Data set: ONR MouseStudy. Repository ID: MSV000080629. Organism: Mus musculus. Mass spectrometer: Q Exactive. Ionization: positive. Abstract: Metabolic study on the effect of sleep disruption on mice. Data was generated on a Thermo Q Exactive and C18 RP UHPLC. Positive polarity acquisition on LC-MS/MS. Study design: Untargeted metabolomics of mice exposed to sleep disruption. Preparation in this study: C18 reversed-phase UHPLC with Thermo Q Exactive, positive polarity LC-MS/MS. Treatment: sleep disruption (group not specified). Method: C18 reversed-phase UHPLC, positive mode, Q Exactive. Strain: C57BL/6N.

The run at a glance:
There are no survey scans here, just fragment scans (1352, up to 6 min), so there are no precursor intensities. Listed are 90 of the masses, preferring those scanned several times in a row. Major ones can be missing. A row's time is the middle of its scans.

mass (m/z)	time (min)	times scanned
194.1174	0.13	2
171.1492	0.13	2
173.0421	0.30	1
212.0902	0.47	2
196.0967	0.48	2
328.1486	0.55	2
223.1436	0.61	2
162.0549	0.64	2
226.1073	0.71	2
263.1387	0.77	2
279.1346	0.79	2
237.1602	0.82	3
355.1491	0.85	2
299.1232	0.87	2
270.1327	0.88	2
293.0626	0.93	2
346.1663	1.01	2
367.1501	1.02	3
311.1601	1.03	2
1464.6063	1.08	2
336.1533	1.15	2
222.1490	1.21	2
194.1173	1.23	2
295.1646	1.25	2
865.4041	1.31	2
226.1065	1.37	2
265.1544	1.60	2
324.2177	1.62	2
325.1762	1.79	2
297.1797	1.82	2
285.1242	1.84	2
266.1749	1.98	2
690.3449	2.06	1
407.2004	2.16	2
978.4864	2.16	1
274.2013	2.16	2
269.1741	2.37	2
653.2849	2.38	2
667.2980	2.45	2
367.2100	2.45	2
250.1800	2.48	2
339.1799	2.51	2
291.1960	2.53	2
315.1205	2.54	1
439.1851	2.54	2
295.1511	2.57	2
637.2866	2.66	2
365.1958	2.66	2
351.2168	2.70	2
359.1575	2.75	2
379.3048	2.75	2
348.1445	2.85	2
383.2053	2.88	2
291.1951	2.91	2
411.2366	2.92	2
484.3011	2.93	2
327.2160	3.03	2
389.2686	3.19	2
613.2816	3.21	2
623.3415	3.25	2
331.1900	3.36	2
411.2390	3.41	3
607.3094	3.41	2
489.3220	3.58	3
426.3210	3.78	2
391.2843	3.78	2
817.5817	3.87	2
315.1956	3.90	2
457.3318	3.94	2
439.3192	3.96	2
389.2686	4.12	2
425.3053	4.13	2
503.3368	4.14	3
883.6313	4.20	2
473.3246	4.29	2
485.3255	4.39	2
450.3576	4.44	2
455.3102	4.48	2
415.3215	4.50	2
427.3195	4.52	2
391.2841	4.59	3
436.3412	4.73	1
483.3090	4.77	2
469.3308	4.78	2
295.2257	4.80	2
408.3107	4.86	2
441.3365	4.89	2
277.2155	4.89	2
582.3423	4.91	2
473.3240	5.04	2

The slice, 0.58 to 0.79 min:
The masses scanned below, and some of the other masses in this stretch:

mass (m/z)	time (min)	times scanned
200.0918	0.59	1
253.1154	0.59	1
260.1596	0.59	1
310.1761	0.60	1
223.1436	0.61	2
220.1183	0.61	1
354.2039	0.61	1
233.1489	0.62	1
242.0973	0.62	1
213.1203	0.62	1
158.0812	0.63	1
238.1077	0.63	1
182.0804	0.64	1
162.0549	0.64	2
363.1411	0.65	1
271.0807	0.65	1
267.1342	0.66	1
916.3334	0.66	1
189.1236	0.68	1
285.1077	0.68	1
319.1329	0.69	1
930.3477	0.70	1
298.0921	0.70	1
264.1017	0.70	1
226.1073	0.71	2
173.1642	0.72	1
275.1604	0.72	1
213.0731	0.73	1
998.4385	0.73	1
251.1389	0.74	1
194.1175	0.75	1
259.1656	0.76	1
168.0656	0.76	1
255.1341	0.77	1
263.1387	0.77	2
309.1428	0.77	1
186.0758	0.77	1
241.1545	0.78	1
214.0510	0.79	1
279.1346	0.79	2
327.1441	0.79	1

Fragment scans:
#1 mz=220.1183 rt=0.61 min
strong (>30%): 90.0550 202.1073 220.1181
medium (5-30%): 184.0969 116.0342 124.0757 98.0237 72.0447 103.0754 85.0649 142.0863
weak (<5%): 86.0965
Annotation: pantothenic acid, C9H17NO5, [M+H]+, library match (level 2). SMILES CC(C)(CO)C(O)C(=O)NCCC(=O)O. Belongs to Organic oxygen compounds / Organooxygen compounds.
Assigned peaks:
- 72.0447 = C3H6NO+
- 85.0649 = C5H9O+
- 86.0965 = C5H12N+
- 90.0550 = C3H8NO2+
- 98.0237 = C4H4NO2+
- 103.0754 = C5H11O2+ (*C(O)C(C)(C)CO)
- 116.0342 = C4H6NO3+ (*C(=O)NCCC(=O)O)
- 124.0757 = C7H10NO+
- 142.0863 = C7H12NO2+
- 184.0969 = C9H14NO3+
- 202.1073 = C9H16NO4+
- 220.1181 = precursor

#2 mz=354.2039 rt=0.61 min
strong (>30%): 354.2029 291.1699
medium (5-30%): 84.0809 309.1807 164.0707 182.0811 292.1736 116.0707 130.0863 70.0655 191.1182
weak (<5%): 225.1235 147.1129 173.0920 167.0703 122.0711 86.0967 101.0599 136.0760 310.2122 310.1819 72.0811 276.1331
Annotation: By mass alone: 173.0920 C7H13N2O3+, 147.1129 C6H15N2O2+, 136.0760 C8H10NO+, 122.0711 C6H8N3+, 116.0707 C5H10NO2+, 101.0599 C5H9O2+, 86.0967 C5H12N+, 84.0809 C5H10N+, 70.0655 C4H8N+. Tentative formulas, best first: C17H28N3O5+ 0.41. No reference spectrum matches.

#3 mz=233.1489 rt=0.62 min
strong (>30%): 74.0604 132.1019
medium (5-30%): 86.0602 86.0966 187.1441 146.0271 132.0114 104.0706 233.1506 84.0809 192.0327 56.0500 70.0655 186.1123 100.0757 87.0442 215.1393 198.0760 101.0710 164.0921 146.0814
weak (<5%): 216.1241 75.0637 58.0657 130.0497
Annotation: Likely formula C10H20N2O4 ([M+H]+, ion C10H21N2O4+). Estimated probability 0.92. Class: Carboxylic acids and derivatives. This scan alone may not settle the call.
Chance of each structure for C10H20N2O4 [M+H]+:
- Threonylleucine, CC(C)CC(NC(=O)C(N)C(C)O)C(=O)O 0.11
- Thr-Ile, CCC(C)C(NC(=O)C(N)C(C)O)C(=O)O 0.06
- not listed 0.83
Assigned peaks:
- 56.0500 = C3H6N+
- 58.0657 = C3H8N+
- 70.0655 = C4H8N+
- 74.0604 = C3H8NO+
- 84.0809 = C5H10N+
- 86.0602 = C4H8NO+
- 86.0966 = C5H12N+
- 87.0442 = C4H7O2+
- 100.0757 = C5H10NO+
- 101.0710 = C4H9N2O+
- 104.0706 = C4H10NO2+
- 130.0497 = C5H8NO3+
- 132.1019 = C6H14NO2+
- 146.0814 = C6H12NO3+
- 164.0921 = C6H14NO4+
- 186.1123 = C9H16NO3+
- 187.1441 = C9H19N2O2+
- 215.1393 = C10H19N2O3+
- 216.1241 = C10H18NO4+
- 233.1506 = precursor

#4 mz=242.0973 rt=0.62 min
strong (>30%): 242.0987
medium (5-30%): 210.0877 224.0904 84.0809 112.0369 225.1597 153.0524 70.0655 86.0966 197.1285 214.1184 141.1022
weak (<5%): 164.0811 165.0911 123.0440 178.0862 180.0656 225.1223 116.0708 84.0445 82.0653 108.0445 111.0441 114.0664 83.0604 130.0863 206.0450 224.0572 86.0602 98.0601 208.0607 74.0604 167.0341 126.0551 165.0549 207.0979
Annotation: By mass alone: 116.0708 C5H10NO2+, 108.0445 C6H6NO+, 86.0966 C5H12N+, 86.0602 C4H8NO+, 84.0809 C5H10N+, 84.0445 C4H6NO+, 83.0604 C4H7N2+, 82.0653 C5H8N+, 74.0604 C3H8NO+, 70.0655 C4H8N+. Formula: undetermined. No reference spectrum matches.

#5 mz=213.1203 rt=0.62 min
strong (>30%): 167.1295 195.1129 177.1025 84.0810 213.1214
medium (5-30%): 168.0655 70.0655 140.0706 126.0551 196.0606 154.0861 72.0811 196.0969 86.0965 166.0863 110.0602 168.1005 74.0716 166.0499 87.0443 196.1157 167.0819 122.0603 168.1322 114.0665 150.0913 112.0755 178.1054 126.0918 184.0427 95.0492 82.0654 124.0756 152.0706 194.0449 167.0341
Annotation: By mass alone: 87.0443 C4H7O2+, 86.0965 C5H12N+, 84.0810 C5H10N+, 74.0716 C2H8N3+, 72.0811 C4H10N+, 70.0655 C4H8N+. Formula: undetermined. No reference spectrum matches.

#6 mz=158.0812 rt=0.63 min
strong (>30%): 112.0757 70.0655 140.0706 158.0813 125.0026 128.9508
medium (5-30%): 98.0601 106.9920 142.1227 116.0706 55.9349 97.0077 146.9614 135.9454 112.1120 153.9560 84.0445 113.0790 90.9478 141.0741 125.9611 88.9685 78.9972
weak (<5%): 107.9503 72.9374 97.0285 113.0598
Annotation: Tentatively N-acetylproline, CC(=O)N1CCCC1C(=O)O (C7H11NO3, [M+H]+). Estimated probability 0.70.
Chance of each structure for C7H11NO3 [M+H]+:
- N-acetylproline, CC(=O)N1CCCC1C(=O)O 0.70
- not listed 0.30
Assigned peaks:
- 70.0655 = C4H8N+
- 84.0445 = C4H6NO+
- 97.0285 = C5H5O2+
- 98.0601 = C5H8NO+
- 112.0757 = C6H10NO+
- 113.0598 = C6H9O2+
- 116.0706 = C5H10NO2+
- 140.0706 = C7H10NO2+
- 158.0813 = precursor

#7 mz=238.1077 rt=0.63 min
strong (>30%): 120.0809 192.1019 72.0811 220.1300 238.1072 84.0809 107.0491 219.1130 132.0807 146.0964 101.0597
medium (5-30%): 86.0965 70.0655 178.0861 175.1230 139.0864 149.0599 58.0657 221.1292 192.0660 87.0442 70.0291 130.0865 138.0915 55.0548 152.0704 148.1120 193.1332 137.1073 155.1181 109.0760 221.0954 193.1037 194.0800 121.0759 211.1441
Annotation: Likely formula C12H15NO4 ([M+H]+, ion C12H16NO4+). Estimated probability 0.98.
Chance of each structure for C12H15NO4 [M+H]+:
- N-lactoyl-phenylalanine, CC(O)C(=O)NC(Cc1ccccc1)C(=O)O 0.06
- 2-[(2-methoxyacetyl)amino]-3-phenylpropanoic acid, COCC(=O)NC(Cc1ccccc1)C(=O)O 0.04
- not listed 0.90
Assigned peaks:
- 55.0548 = C4H7+
- 58.0657 = C3H8N+
- 70.0291 = C3H4NO+
- 70.0655 = C4H8N+
- 72.0811 = C4H10N+
- 84.0809 = C5H10N+
- 86.0965 = C5H12N+
- 87.0442 = C4H7O2+
- 101.0597 = C5H9O2+
- 107.0491 = C7H7O+
- 120.0809 = C8H10N+
- 130.0865 = C6H12NO2+
- 132.0807 = C9H10N+
- 138.0915 = C8H12NO+
- 146.0964 = C10H12N+
- 148.1120 = C10H14N+
- 149.0599 = C9H9O2+
- 152.0704 = C8H10NO2+
- 178.0861 = C10H12NO2+
- 192.0660 = C10H10NO3+
- 192.1019 = C11H14NO2+
- 194.0800 = C10H12NO3+
- 238.1072 = precursor

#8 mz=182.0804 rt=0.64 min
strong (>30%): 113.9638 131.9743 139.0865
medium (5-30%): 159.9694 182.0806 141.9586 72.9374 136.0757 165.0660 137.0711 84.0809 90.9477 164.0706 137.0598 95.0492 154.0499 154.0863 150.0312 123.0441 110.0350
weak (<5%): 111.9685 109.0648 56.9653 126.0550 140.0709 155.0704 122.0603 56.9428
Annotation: The ion is C9H12NO3+. This scan alone may not settle the call. Much of the strong signal is not assigned to this ion.

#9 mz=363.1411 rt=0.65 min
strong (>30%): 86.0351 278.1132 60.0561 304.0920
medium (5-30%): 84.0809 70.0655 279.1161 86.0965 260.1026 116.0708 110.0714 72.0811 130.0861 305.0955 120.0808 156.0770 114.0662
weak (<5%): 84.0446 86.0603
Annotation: By mass alone: 120.0808 C8H10N+, 116.0708 C5H10NO2+, 86.0965 C5H12N+, 84.0809 C5H10N+, 72.0811 C4H10N+, 70.0655 C4H8N+. Formula: undetermined. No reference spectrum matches.

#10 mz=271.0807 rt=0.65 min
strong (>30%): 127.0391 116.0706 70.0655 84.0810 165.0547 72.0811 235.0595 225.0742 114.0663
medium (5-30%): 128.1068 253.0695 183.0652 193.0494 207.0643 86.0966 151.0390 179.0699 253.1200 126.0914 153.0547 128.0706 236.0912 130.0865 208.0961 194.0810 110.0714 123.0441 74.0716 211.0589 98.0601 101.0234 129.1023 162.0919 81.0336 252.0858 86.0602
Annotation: Mass differences fit H2O to 253.0695, 2 H2O to 235.0595, C2H4O2 to 211.0589, CH2O2 + H2O to 207.0643. By mass alone: 116.0706 C5H10NO2+, 101.0234 C4H5O3+, 86.0602 C4H8NO+, 84.0810 C5H10N+, 74.0716 C2H8N3+, 70.0655 C4H8N+. Formula: undetermined. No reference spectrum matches.

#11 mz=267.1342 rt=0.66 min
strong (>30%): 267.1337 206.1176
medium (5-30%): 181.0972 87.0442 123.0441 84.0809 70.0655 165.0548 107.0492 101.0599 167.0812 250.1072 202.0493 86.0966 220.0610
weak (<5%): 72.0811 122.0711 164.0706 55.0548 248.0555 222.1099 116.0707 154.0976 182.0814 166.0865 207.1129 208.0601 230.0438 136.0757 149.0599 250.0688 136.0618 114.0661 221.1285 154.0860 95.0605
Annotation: Likely formula C13H18N2O4 ([M+H]+, ion C13H19N2O4+). Estimated probability 0.76.
Chance of each structure for C13H18N2O4 [M+H]+:
- 2-(4-aminobutanoylamino)-3-(4-hydroxyphenyl)propanoic acid, NCCCC(=O)NC(Cc1ccc(O)cc1)C(=O)O 0.41
- CC(CC(N)=O)NC(Cc1ccc(O)cc1)C(=O)O 0.12
- not listed 0.47
Assigned peaks:
- 55.0548 = C4H7+
- 70.0655 = C4H8N+
- 72.0811 = C4H10N+
- 84.0809 = C5H10N+
- 86.0966 = C5H12N+
- 87.0442 = C4H7O2+
- 95.0605 = C5H7N2+
- 101.0599 = C5H9O2+
- 107.0492 = C7H7O+
- 116.0707 = C5H10NO2+
- 123.0441 = C7H7O2+
- 136.0757 = C8H10NO+
- 149.0599 = C9H9O2+
- 154.0860 = C8H12NO2+
- 164.0706 = C9H10NO2+
- 165.0548 = C9H9O3+
- 166.0865 = C9H12NO2+
- 167.0812 = C8H11N2O2+
- 181.0972 = C9H13N2O2+
- 182.0814 = C9H12NO3+
- 206.1176 = C12H16NO2+
- 207.1129 = C11H15N2O2+
- 208.0601 = C10H10NO4+
- 221.1285 = C12H17N2O2+
- 250.1072 = C13H16NO4+
- 267.1337 = precursor

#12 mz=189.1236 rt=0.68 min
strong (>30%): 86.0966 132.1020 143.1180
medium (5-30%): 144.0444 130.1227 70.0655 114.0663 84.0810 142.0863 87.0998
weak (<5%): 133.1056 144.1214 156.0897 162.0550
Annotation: The ion is C8H17N2O3+. Estimated probability 1.00. Class: Carboxylic acids and derivatives.
Assigned peaks:
- 70.0655 = C4H8N+
- 84.0810 = C5H10N+
- 86.0966 = C5H12N+
- 130.1227 = C7H16NO+
- 132.1020 = C6H14NO2+
- 142.0863 = C7H12NO2+
- 143.1180 = C7H15N2O+

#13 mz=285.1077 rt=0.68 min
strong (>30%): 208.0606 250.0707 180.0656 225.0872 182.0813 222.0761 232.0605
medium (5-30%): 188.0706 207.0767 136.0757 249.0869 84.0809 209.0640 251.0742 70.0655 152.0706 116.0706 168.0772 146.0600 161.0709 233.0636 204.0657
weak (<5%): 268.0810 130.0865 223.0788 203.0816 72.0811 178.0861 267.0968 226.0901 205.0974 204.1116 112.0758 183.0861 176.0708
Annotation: The ion is C12H17N2O6+. Estimated probability 0.99.
Assigned peaks:
- 70.0655 = C4H8N+
- 72.0811 = C4H10N+
- 84.0809 = C5H10N+
- 112.0758 = C6H10NO+
- 116.0706 = C5H10NO2+
- 130.0865 = C6H12NO2+
- 136.0757 = C8H10NO+
- 146.0600 = C9H8NO+
- 152.0706 = C8H10NO2+
- 161.0709 = C9H9N2O+
- 176.0708 = C10H10NO2+
- 178.0861 = C10H12NO2+
- 180.0656 = C9H10NO3+
- 182.0813 = C9H12NO3+
- 188.0706 = C11H10NO2+
- 203.0816 = C11H11N2O2+
- 204.0657 = C11H10NO3+
- 205.0974 = C11H13N2O2+
- 207.0767 = C10H11N2O3+
- 208.0606 = C10H10NO4+
- 222.0761 = C11H12NO4+
- 225.0872 = C10H13N2O4+
- 232.0605 = C12H10NO4+
- 249.0869 = C12H13N2O4+
- 250.0707 = C12H12NO5+
- 267.0968 = C12H15N2O5+
- 268.0810 = C12H14NO6+

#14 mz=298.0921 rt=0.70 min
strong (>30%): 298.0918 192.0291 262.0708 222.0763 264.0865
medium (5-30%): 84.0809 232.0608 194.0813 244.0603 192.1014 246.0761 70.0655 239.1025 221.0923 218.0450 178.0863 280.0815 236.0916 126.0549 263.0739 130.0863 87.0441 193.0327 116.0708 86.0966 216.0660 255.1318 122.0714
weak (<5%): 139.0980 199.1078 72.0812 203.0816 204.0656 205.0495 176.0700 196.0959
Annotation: Ion formula probably C13H16NO7+. Estimated probability 0.54.
Assigned peaks:
- 70.0655 = C4H8N+
- 72.0812 = C4H10N+
- 84.0809 = C5H10N+
- 86.0966 = C5H12N+
- 87.0441 = C4H7O2+
- 116.0708 = C5H10NO2+
- 126.0549 = C6H8NO2+
- 130.0863 = C6H12NO2+
- 176.0700 = C10H10NO2+
- 178.0863 = C10H12NO2+
- 192.0291 = C9H6NO4+
- 192.1014 = C11H14NO2+
- 194.0813 = C10H12NO3+
- 196.0959 = C10H14NO3+
- 204.0656 = C11H10NO3+
- 205.0495 = C11H9O4+
- 216.0660 = C12H10NO3+
- 218.0450 = C11H8NO4+
- 222.0763 = C11H12NO4+
- 232.0608 = C12H10NO4+
- 236.0916 = C12H14NO4+
- 244.0603 = C13H10NO4+
- 262.0708 = C13H12NO5+
- 280.0815 = C13H14NO6+
- 298.0918 = precursor

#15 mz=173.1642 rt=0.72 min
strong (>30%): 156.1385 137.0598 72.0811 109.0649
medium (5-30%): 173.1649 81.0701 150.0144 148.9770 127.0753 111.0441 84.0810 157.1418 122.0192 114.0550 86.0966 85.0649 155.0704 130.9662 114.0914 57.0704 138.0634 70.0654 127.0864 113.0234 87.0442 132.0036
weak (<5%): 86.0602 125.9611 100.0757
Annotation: The ion is C9H21N2O+. This scan alone may not settle the call.

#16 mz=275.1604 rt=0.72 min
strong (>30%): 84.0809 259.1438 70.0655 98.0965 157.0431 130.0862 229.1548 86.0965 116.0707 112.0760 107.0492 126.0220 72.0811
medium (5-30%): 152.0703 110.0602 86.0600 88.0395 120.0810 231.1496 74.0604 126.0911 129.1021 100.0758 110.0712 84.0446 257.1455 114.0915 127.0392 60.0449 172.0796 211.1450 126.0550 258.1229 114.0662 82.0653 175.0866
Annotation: Likely formula C12H22N2O5 ([M+H]+, ion C12H23N2O5+). Estimated probability 0.88. Class: Carboxylic acids and derivatives.
Assigned peaks:
- 60.0449 = C2H6NO+
- 70.0655 = C4H8N+
- 72.0811 = C4H10N+
- 74.0604 = C3H8NO+
- 82.0653 = C5H8N+
- 84.0446 = C4H6NO+
- 84.0809 = C5H10N+
- 86.0600 = C4H8NO+
- 86.0965 = C5H12N+
- 88.0395 = C3H6NO2+
- 98.0965 = C6H12N+
- 100.0758 = C5H10NO+
- 107.0492 = C7H7O+
- 110.0602 = C6H8NO+
- 112.0760 = C6H10NO+
- 114.0915 = C6H12NO+
- 116.0707 = C5H10NO2+
- 120.0810 = C8H10N+
- 126.0550 = C6H8NO2+
- 126.0911 = C7H12NO+
- 127.0392 = C6H7O3+
- 129.1021 = C6H13N2O+
- 130.0862 = C6H12NO2+
- 175.0866 = C10H11N2O+
- 211.1450 = C11H19N2O2+
- 229.1548 = C11H21N2O3+

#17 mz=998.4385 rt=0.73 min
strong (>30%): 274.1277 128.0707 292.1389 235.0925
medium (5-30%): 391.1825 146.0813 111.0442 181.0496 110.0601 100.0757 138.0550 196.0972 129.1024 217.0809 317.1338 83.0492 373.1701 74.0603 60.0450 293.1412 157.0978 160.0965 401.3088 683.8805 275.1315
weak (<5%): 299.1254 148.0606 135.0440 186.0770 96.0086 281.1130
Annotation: By mass alone: 146.0813 C6H12NO3+, 74.0603 C3H8NO+, 60.0450 C2H6NO+. Formula: undetermined. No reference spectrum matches.

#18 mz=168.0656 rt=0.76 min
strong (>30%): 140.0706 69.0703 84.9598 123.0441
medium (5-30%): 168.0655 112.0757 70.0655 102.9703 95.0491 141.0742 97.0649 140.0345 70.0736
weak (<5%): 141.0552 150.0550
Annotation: The ion is C8H10NO3+. Estimated probability 0.99.
Assigned peaks:
- 69.0703 = C5H9+
- 70.0655 = C4H8N+
- 95.0491 = C6H7O+
- 97.0649 = C6H9O+
- 112.0757 = C6H10NO+
- 123.0441 = C7H7O2+
- 140.0345 = C6H6NO3+
- 140.0706 = C7H10NO2+
- 141.0552 = C7H9O3+
- 150.0550 = C8H8NO2+
- 168.0655 = precursor

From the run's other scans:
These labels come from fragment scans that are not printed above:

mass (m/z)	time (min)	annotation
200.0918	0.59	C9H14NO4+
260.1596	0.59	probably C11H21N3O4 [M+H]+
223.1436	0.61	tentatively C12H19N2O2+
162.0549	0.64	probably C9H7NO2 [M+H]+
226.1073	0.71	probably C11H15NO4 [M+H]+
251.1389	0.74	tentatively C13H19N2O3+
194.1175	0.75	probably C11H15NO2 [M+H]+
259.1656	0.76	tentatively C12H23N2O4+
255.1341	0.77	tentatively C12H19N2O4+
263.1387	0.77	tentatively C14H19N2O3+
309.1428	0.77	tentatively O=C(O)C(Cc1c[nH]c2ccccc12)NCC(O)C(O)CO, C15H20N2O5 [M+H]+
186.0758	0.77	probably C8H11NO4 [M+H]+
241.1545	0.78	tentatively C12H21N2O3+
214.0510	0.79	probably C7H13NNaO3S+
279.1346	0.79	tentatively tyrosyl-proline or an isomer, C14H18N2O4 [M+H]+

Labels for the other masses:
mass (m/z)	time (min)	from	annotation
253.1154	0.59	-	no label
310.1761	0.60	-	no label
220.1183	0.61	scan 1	putatively pantothenic acid, C9H17NO5 [M+H]+
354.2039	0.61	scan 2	no label
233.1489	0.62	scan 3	probably C10H20N2O4 [M+H]+
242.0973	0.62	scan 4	no label
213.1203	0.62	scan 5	no label
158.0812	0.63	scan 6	tentatively N-acetylproline, C7H11NO3 [M+H]+
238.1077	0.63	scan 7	probably C12H15NO4 [M+H]+
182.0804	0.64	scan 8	probably C9H12NO3+ (the spectrum may be mixed)
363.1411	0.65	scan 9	no label
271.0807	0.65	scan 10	no label
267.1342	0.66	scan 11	probably C13H18N2O4 [M+H]+
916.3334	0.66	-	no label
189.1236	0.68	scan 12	C8H17N2O3+
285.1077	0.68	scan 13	C12H17N2O6+
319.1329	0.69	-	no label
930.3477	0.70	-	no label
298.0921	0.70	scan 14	tentatively C13H16NO7+
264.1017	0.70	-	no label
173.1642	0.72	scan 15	probably C9H21N2O+
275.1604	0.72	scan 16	probably C12H22N2O5 [M+H]+
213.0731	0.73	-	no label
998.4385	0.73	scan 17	no label
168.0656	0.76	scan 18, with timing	probably [M+H-H2O]+ of the molecule that gives 186.0758 (C8H11NO4)
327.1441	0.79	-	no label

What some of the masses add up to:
- At 0.77 min, 2 masses probably come from one molecule, C8H11NO4: 186.0758 [M+H]+ and 168.0656 [M+H-H2O]+.